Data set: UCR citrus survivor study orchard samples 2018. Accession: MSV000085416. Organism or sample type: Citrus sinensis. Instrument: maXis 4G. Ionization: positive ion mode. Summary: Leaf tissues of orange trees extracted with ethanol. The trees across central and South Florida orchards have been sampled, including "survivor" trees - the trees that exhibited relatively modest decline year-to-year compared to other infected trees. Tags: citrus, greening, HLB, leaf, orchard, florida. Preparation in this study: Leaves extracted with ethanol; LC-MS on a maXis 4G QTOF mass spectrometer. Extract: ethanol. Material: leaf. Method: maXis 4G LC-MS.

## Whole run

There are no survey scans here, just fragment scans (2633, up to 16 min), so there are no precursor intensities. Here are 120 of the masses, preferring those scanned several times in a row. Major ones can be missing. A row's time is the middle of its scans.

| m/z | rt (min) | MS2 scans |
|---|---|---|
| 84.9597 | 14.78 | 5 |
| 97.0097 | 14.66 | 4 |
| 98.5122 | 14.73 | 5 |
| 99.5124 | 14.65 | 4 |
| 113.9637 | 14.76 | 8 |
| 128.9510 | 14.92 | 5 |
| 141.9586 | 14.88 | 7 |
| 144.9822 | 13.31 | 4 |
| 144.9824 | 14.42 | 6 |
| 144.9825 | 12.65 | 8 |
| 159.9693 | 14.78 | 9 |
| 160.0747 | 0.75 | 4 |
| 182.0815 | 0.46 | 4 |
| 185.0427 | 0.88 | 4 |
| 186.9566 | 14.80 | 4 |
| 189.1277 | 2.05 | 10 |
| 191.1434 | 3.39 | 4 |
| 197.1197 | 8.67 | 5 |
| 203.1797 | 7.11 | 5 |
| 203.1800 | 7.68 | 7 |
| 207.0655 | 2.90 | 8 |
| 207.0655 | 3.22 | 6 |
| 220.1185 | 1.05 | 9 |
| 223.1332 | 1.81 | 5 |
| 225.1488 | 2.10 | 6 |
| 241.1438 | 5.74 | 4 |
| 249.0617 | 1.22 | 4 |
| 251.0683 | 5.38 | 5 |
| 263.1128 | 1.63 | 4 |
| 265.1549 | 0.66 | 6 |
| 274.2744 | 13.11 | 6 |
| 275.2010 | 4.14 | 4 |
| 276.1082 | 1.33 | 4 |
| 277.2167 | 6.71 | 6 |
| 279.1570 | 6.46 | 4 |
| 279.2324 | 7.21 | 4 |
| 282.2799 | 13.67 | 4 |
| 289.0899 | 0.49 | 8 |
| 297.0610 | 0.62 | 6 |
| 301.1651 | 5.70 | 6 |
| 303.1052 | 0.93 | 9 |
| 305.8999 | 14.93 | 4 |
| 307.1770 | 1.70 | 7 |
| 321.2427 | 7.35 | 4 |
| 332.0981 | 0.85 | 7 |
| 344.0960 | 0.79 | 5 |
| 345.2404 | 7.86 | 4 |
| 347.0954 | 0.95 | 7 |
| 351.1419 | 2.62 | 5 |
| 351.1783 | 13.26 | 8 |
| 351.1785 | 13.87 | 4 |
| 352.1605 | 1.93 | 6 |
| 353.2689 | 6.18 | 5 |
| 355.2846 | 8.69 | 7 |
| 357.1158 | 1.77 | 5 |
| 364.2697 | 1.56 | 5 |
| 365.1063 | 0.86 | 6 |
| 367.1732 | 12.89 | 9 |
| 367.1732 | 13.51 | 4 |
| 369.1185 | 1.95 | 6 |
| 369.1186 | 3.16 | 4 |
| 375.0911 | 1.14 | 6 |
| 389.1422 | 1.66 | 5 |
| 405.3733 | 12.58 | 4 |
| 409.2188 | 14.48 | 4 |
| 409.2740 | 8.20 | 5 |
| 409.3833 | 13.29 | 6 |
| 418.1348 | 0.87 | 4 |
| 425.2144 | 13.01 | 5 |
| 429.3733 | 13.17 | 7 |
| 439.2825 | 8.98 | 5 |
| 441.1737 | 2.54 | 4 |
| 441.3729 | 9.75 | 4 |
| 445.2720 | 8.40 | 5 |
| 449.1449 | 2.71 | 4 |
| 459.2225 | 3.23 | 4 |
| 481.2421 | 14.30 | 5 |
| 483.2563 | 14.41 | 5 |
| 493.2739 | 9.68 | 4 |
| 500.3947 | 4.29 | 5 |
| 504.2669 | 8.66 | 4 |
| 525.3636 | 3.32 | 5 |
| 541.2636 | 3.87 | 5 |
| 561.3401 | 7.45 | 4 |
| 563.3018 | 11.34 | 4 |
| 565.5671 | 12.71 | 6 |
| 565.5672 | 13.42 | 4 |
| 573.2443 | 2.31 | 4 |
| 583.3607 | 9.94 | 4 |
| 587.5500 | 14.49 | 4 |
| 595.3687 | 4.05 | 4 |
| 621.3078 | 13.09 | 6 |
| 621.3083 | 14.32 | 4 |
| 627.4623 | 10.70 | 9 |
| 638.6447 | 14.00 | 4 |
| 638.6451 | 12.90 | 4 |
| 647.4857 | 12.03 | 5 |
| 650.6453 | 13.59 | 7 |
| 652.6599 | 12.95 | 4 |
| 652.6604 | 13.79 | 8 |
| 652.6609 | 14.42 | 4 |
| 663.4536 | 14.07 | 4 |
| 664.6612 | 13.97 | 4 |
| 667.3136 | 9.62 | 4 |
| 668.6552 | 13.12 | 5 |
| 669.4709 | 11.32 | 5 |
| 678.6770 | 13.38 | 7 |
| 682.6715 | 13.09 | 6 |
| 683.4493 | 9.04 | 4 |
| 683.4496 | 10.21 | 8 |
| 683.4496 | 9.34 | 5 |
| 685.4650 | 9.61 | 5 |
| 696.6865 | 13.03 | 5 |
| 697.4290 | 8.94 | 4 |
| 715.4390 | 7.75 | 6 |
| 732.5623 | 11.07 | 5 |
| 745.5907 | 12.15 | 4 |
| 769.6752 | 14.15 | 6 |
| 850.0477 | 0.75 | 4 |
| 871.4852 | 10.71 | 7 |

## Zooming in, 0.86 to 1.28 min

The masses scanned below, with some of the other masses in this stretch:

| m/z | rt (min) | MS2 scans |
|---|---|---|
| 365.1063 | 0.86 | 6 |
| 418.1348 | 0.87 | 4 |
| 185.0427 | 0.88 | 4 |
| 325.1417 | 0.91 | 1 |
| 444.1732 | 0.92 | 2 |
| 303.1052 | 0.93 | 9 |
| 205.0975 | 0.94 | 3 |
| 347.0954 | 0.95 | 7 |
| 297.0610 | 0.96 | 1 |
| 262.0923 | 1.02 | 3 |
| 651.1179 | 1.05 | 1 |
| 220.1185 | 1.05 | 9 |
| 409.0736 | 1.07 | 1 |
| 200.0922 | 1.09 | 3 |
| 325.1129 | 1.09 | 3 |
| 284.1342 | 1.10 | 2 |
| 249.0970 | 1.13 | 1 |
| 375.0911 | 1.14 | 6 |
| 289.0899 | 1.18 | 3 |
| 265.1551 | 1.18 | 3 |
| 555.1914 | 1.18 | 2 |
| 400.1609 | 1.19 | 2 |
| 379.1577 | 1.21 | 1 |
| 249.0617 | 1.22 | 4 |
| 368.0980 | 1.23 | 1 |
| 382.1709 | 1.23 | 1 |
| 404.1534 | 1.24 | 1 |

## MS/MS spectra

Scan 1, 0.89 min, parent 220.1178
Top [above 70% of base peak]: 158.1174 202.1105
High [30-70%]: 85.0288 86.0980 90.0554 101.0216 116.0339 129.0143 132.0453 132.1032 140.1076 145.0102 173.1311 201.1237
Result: By mass alone: 158.1174 C8H16NO2+, 140.1076 C8H14NO+, 116.0339 C4H6NO3+, 90.0554 C3H8NO2+, 85.0288 C4H5O2+.

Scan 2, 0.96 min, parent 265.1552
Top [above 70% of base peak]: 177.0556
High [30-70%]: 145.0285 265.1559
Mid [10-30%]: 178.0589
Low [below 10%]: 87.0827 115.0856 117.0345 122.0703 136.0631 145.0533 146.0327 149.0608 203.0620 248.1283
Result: Tentatively Feruloylputrescine, COc1cc(C=CC(=O)NCCCCN)ccc1O or a related isomer (C14H20N2O3, [M+H]+). A better scan would help confirm this. (p = 0.69).
Ranked candidates for C14H20N2O3 [M+H]+:
Feruloylputrescine, COc1cc(C=CC(=O)NCCCCN)ccc1O 39%
COc1ccc(C=CC(=O)NCCCCN)cc1O 7%
something else 54%
Peak assignments:
117.0345 = C8H5O+ loss of C6H16N2O2
145.0285 = C9H5O2+
149.0608 = C9H9O2+ loss of C5H12N2O
177.0556 = C10H9O3+ loss of C4H12N2
248.1283 = C14H18NO3+ loss of NH3
265.1559 = C14H21N2O3+ precursor

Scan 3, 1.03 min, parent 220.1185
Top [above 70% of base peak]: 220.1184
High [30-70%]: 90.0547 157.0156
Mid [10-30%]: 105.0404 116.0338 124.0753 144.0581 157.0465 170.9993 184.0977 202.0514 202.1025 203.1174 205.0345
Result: Best ion formula, uncertain: C9H18NO5+.

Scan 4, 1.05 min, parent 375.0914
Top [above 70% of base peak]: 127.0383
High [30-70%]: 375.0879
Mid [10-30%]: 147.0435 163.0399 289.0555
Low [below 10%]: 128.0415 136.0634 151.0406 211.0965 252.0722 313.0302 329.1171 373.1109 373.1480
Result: Best ion formula, uncertain: C13H20NaO11+. A better scan would help confirm this. (p = 0.54).
Peak assignments:
127.0383 = C6H7O3+
147.0435 = C9H7O2+
163.0399 = C9H7O3+
211.0965 = C11H15O4+ loss of C2H5NaO7
289.0555 = C11H13O9+
375.0879 = C13H20NaO11+ precursor

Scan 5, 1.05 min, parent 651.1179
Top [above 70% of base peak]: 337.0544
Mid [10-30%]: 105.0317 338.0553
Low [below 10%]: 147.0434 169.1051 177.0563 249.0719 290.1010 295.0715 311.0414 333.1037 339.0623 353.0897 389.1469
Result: Best ion formula, uncertain: C26H28NaO18+. A better scan would help confirm this. (p = 0.74).
Peak assignments:
105.0317 = C5H6NaO+
147.0434 = C9H7O2+
337.0544 = C13H14NaO9+

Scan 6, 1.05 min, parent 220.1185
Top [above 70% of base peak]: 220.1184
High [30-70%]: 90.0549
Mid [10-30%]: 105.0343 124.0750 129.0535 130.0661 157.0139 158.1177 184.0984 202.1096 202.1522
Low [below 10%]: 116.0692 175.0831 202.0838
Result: [M+H]+ of C9H17NO5; best candidate, uncertain: pantothenic acid, CC(C)(CO)C(O)C(=O)NCCC(=O)O.

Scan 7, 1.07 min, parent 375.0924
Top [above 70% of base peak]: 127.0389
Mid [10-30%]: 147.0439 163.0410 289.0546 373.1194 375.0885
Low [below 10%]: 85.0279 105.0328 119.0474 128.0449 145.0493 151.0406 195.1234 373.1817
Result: By mass alone: 127.0389 C6H7O3+. Tentative formulas, best first: C17H16FN4O3S+ 0.09.

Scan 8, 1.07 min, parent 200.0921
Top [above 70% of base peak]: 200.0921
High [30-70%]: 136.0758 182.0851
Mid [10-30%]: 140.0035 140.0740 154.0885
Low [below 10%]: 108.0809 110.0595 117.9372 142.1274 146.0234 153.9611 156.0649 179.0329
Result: Best ion formula, uncertain: C9H14NO4+.

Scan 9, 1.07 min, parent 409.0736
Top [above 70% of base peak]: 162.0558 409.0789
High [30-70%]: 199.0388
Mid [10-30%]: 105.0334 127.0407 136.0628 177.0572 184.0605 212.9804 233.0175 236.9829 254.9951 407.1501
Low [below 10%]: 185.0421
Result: Unknown.

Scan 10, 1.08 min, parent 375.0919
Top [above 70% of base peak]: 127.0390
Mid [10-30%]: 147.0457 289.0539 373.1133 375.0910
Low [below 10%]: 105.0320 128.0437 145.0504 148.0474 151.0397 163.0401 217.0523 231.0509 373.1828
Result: By mass alone: 127.0390 C6H7O3+. Tentative formulas, best first: C14H14F3N4O5+ 0.12.

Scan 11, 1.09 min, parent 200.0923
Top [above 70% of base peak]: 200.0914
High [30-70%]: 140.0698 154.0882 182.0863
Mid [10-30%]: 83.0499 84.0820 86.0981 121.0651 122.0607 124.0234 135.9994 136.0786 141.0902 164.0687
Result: Best ion formula, uncertain: C9H14NO4+.

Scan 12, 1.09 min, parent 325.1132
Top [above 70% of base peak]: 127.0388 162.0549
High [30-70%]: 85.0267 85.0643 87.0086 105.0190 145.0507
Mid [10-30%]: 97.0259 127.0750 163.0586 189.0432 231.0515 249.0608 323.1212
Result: Best ion formula, uncertain: C12H21O10+.

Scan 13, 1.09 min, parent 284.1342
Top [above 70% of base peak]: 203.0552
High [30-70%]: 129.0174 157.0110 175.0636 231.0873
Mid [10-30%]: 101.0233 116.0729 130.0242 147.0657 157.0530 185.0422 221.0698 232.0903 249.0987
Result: [M+NH4]+ of C10H18O8; best candidate, uncertain: diethyl 2,3,4,5-tetrahydroxyhexanedioate, CCOC(=O)C(O)C(O)C(O)C(O)C(=O)OCC. (p = 0.51).
Ranked candidates for C10H18O8 [M+NH4]+:
diethyl 2,3,4,5-tetrahydroxyhexanedioate, CCOC(=O)C(O)C(O)C(O)C(O)C(=O)OCC 51%
2-(2,2-diethoxy-2-hydroxyethyl)-2-hydroxybutanedioic acid, CCOC(O)(CC(O)(CC(=O)O)C(=O)O)OCC 4%
diethyl 2,2,3,3-tetrahydroxyhexanedioate, CCOC(=O)CCC(O)(O)C(O)(O)C(=O)OCC 3%
something else 42%
Peak assignments:
101.0233 = C4H5O3+
129.0174 = C5H5O4+
147.0657 = C6H11O4+ loss of C4H11NO4
203.0552 = C8H11O6+
231.0873 = C10H15O6+ loss of 2 H2O + NH3

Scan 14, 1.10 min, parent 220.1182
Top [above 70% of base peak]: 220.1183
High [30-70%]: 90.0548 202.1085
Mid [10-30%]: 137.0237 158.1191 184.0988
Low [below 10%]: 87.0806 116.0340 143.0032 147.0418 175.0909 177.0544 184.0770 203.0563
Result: [M+H]+ of C9H17NO5; best candidate, uncertain: pantothenic acid, CC(C)(CO)C(O)C(=O)NCCC(=O)O.

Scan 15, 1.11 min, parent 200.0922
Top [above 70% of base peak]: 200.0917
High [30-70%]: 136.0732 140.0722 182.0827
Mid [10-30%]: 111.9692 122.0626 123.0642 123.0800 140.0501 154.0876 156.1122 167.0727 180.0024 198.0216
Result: Best ion formula, uncertain: C9H14NO4+.

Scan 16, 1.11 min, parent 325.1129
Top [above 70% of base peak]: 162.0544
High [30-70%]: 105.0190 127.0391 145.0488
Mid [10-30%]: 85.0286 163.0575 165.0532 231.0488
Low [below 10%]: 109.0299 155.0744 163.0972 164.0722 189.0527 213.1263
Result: Best ion formula, uncertain: C12H21O10+.

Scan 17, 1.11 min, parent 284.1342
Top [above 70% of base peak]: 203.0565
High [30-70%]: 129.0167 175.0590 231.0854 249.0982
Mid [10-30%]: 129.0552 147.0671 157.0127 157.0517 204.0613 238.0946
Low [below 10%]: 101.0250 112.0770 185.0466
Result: Losses from the precursor: H2O + NH3 to 249.0982.

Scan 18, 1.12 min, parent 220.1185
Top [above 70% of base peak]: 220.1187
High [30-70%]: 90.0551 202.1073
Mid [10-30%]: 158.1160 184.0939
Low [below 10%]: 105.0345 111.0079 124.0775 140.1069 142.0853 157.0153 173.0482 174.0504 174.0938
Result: [M+H]+ of C9H17NO5; best candidate, uncertain: pantothenic acid, CC(C)(CO)C(O)C(=O)NCCC(=O)O. (p = 0.58).
Ranked candidates for C9H17NO5 [M+H]+:
pantothenic acid, CC(C)(CO)C(O)C(=O)NCCC(=O)O 58%
something else 42%
Peak assignments:
90.0551 = C3H8NO2+ loss of C6H10O3
105.0345 = C7H5O+
111.0079 = C5H3O3+
140.1069 = C8H14NO+ loss of CH4O4
202.1073 = C9H16NO4+ loss of H2O
220.1187 = C9H18NO5+ precursor

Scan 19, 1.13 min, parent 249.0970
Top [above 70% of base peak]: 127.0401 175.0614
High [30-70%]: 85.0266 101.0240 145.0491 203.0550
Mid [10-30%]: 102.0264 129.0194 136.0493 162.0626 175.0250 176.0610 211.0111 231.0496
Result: Losses from the precursor: C2H6O to 203.0550. By mass alone: 101.0240 C4H5O3+.

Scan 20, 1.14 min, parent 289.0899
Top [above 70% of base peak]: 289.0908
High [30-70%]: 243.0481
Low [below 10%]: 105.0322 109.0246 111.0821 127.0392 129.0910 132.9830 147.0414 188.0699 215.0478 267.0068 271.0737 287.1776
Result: Elutes with scan 13, and the two masses fit one molecule, C10H18O8, as [M+NH4]+ there and [M+Na]+ here. The ion is then C10H18NaO8+.
Peak assignments:
127.0392 = C6H7O3+
129.0910 = C7H13O2+ loss of C3H5NaO6
243.0481 = C8H12NaO7+ loss of C2H6O
289.0908 = C10H18NaO8+ precursor

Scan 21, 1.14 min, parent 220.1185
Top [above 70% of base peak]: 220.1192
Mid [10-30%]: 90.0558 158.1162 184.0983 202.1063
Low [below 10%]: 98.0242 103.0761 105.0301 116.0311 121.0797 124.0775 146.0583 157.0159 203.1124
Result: The ion is C9H18NO5+.

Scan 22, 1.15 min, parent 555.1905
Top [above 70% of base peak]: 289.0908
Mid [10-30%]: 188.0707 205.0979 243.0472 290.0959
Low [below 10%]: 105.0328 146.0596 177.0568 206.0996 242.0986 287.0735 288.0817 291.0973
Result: Appears at about the same time as scan 13, and together they fit one molecule, C10H18O8, as [M+NH4]+ there and [2M+Na]+ here. That would make the ion C20H36NaO16+.
Peak assignments:
243.0472 = C8H12NaO7+
287.0735 = C10H16NaO8+
289.0908 = C10H18NaO8+

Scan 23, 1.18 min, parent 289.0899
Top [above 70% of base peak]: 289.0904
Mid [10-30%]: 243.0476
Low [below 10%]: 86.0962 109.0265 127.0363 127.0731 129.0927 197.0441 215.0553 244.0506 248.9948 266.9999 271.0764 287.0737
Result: Comes out with scan 13, and the two masses fit one molecule, C10H18O8, as [M+NH4]+ there and [M+Na]+ here. Without that clue: Losses from the precursor: C2H6O to 243.0476, C6H10O5 to 127.0363, C6H12O6 to 109.0265. By mass alone: 86.0962 C5H12N+. Commonly read as 86.0962 (leucine or isoleucine immonium), though other structures fit.

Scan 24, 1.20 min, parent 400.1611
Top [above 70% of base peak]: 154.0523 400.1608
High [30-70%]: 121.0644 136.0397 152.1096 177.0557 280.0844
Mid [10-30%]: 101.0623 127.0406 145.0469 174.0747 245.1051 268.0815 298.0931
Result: The ion is C18H26NO9+. A better scan would help confirm this.

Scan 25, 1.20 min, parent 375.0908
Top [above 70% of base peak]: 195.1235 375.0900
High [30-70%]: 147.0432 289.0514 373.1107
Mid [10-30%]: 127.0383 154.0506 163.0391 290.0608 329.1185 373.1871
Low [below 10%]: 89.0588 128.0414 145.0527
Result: The ion is C13H20NaO11+. A better scan would help confirm this.

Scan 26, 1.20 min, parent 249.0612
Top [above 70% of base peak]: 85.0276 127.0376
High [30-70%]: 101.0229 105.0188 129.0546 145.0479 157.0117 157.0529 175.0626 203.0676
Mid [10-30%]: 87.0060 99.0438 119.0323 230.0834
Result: Best ion formula, uncertain: C9H13O8+. A better scan would help confirm this.

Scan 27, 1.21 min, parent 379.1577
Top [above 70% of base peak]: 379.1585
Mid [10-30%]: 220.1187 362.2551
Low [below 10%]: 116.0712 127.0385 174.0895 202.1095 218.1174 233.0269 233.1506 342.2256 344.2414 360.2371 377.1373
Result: By mass alone: 116.0712 C5H10NO2+.

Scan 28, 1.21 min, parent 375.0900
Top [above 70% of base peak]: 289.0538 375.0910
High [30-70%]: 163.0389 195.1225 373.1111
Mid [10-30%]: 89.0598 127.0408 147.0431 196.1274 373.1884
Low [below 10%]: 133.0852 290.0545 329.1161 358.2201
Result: The ion is C13H20NaO11+. A better scan would help confirm this.

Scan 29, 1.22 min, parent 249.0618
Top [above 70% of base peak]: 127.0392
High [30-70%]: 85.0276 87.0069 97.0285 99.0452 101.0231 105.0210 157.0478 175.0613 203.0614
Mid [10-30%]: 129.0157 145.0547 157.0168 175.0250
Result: Best ion formula, uncertain: C10H9N4O4+. (p = 0.59).
Ranked candidates for C10H8N4O4 [M+H]+:
Indigoidine, N=C1C=C(c2cc(N)c(=O)[nH]c2O)C(=O)NC1=O 38%
something else 62%
Peak assignments:
85.0276 = C4H5O2+ loss of C6H4N4O2
87.0069 = C3H3O3+ loss of C7H6N4O
97.0285 = C5H5O2+ loss of C5H4N4O2
101.0231 = C4H5O3+ loss of C6H4N4O
127.0392 = C6H7O3+ loss of C4H2N4O
175.0613 = C8H7N4O+ loss of C2H2O3

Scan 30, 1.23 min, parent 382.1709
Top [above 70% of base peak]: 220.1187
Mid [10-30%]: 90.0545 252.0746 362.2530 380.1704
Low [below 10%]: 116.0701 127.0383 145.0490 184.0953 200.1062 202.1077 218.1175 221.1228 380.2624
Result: Tentatively CC(C)(COC1OC(CO)C(O)C(O)C1O)C(O)C(=O)NCCC(=O)O or a related isomer (C15H27NO10, [M+H]+). (p = 0.57). Class: Fatty Acyls.
Ranked candidates for C15H27NO10 [M+H]+:
CC(C)(COC1OC(CO)C(O)C(O)C1O)C(O)C(=O)NCCC(=O)O 18%
something else 82%
Peak assignments:
90.0545 = C3H8NO2+
116.0701 = C5H10NO2+
202.1077 = C9H16NO4+ loss of C6H12O6
218.1175 = C13H16NO2+
220.1187 = C9H18NO5+ loss of C6H10O5

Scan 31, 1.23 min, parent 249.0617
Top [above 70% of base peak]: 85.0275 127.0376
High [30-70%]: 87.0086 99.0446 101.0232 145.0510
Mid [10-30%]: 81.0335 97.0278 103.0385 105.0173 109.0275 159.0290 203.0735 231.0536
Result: Losses from the precursor: C6H10O5 to 87.0086. By mass alone: 159.0290 C6H7O5+, 145.0510 C7H5N4+, 103.0385 C4H7O3+, 101.0232 C4H5O3+, 99.0446 C5H7O2+, 81.0335 C5H5O+.

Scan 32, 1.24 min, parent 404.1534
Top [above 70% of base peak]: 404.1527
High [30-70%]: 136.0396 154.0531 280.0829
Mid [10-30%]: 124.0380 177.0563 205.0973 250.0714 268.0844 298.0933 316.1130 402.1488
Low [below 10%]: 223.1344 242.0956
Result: Elutes with scan 30, and the two masses fit one molecule, C15H27NO10, as [M+H]+ there and [M+Na]+ here. So this ion is probably C15H27NNaO10+.

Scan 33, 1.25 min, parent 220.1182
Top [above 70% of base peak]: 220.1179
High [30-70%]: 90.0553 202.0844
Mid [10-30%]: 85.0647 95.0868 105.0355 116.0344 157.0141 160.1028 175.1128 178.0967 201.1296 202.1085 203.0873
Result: [M+H]+ of C9H17NO5; best candidate, uncertain: pantothenic acid, CC(C)(CO)C(O)C(=O)NCCC(=O)O.

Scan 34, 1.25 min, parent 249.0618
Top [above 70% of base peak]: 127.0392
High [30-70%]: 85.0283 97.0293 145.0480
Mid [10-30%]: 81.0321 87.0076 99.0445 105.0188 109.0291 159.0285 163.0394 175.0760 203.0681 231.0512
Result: Losses from the precursor: H2O to 231.0512. By mass alone: 127.0392 C6H7O3+, 109.0291 C6H5O2+, 105.0188 C3H5O4+, 99.0445 C5H7O2+, 87.0076 C3H3O3+, 85.0283 C4H5O2+.

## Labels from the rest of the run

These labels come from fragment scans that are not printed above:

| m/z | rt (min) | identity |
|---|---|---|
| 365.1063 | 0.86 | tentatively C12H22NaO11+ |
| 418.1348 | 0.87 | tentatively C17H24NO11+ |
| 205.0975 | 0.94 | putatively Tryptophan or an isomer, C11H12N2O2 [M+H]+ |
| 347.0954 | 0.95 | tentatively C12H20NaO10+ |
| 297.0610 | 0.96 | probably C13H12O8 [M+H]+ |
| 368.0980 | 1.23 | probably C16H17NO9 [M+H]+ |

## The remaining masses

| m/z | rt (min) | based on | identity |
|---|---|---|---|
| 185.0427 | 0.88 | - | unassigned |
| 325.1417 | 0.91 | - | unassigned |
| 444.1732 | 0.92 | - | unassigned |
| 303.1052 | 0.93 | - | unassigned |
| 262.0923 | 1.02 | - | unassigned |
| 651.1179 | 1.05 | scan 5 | tentatively C26H28NaO18+ |
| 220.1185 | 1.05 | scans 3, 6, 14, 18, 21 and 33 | tentatively pantothenic acid, C9H17NO5 [M+H]+ |
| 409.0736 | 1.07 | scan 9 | unassigned |
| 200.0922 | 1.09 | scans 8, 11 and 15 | tentatively C9H14NO4+ |
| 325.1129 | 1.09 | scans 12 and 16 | tentatively C12H21O10+ |
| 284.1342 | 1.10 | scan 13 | tentatively diethyl 2,3,4,5-tetrahydroxyhexanedioate, C10H18O8 [M+NH4]+ |
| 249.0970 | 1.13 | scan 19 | unassigned |
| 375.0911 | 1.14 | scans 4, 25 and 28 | tentatively C13H20NaO11+ |
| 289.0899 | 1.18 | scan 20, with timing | probably [M+Na]+ of the molecule that gives 284.1342 (tentatively diethyl 2,3,4,5-tetrahydroxyhexanedioate) |
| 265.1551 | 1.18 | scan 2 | tentatively Feruloylputrescine or an isomer, C14H20N2O3 [M+H]+ |
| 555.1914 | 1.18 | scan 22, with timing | probably [2M+Na]+ of the molecule that gives 284.1342 (tentatively diethyl 2,3,4,5-tetrahydroxyhexanedioate) |
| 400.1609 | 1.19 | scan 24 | probably C18H26NO9+ |
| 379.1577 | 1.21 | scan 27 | unassigned |
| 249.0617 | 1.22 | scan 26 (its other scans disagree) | tentatively C9H13O8+ |
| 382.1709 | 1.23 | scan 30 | tentatively CC(C)(COC1OC(CO)C(O)C(O)C1O)C(O)C(=O)NCCC(=O)O or an isomer, C15H27NO10 [M+H]+ |
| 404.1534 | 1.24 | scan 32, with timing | probably [M+Na]+ of the molecule that gives 382.1709 (C15H27NO10) |

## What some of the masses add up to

- At 1.10 min, 3 masses probably come from one molecule, tentatively diethyl 2,3,4,5-tetrahydroxyhexanedioate (C10H18O8): 284.1342 [M+NH4]+, 289.0899 [M+Na]+ and 555.1914 [2M+Na]+.
- At 1.23 min, 2 masses probably come from one molecule, tentatively CC(C)(COC1OC(CO)C(O)C(O)C1O)C(O)C(=O)NCCC(=O)O or an isomer (C15H27NO10): 382.1709 [M+H]+ and 404.1534 [M+Na]+.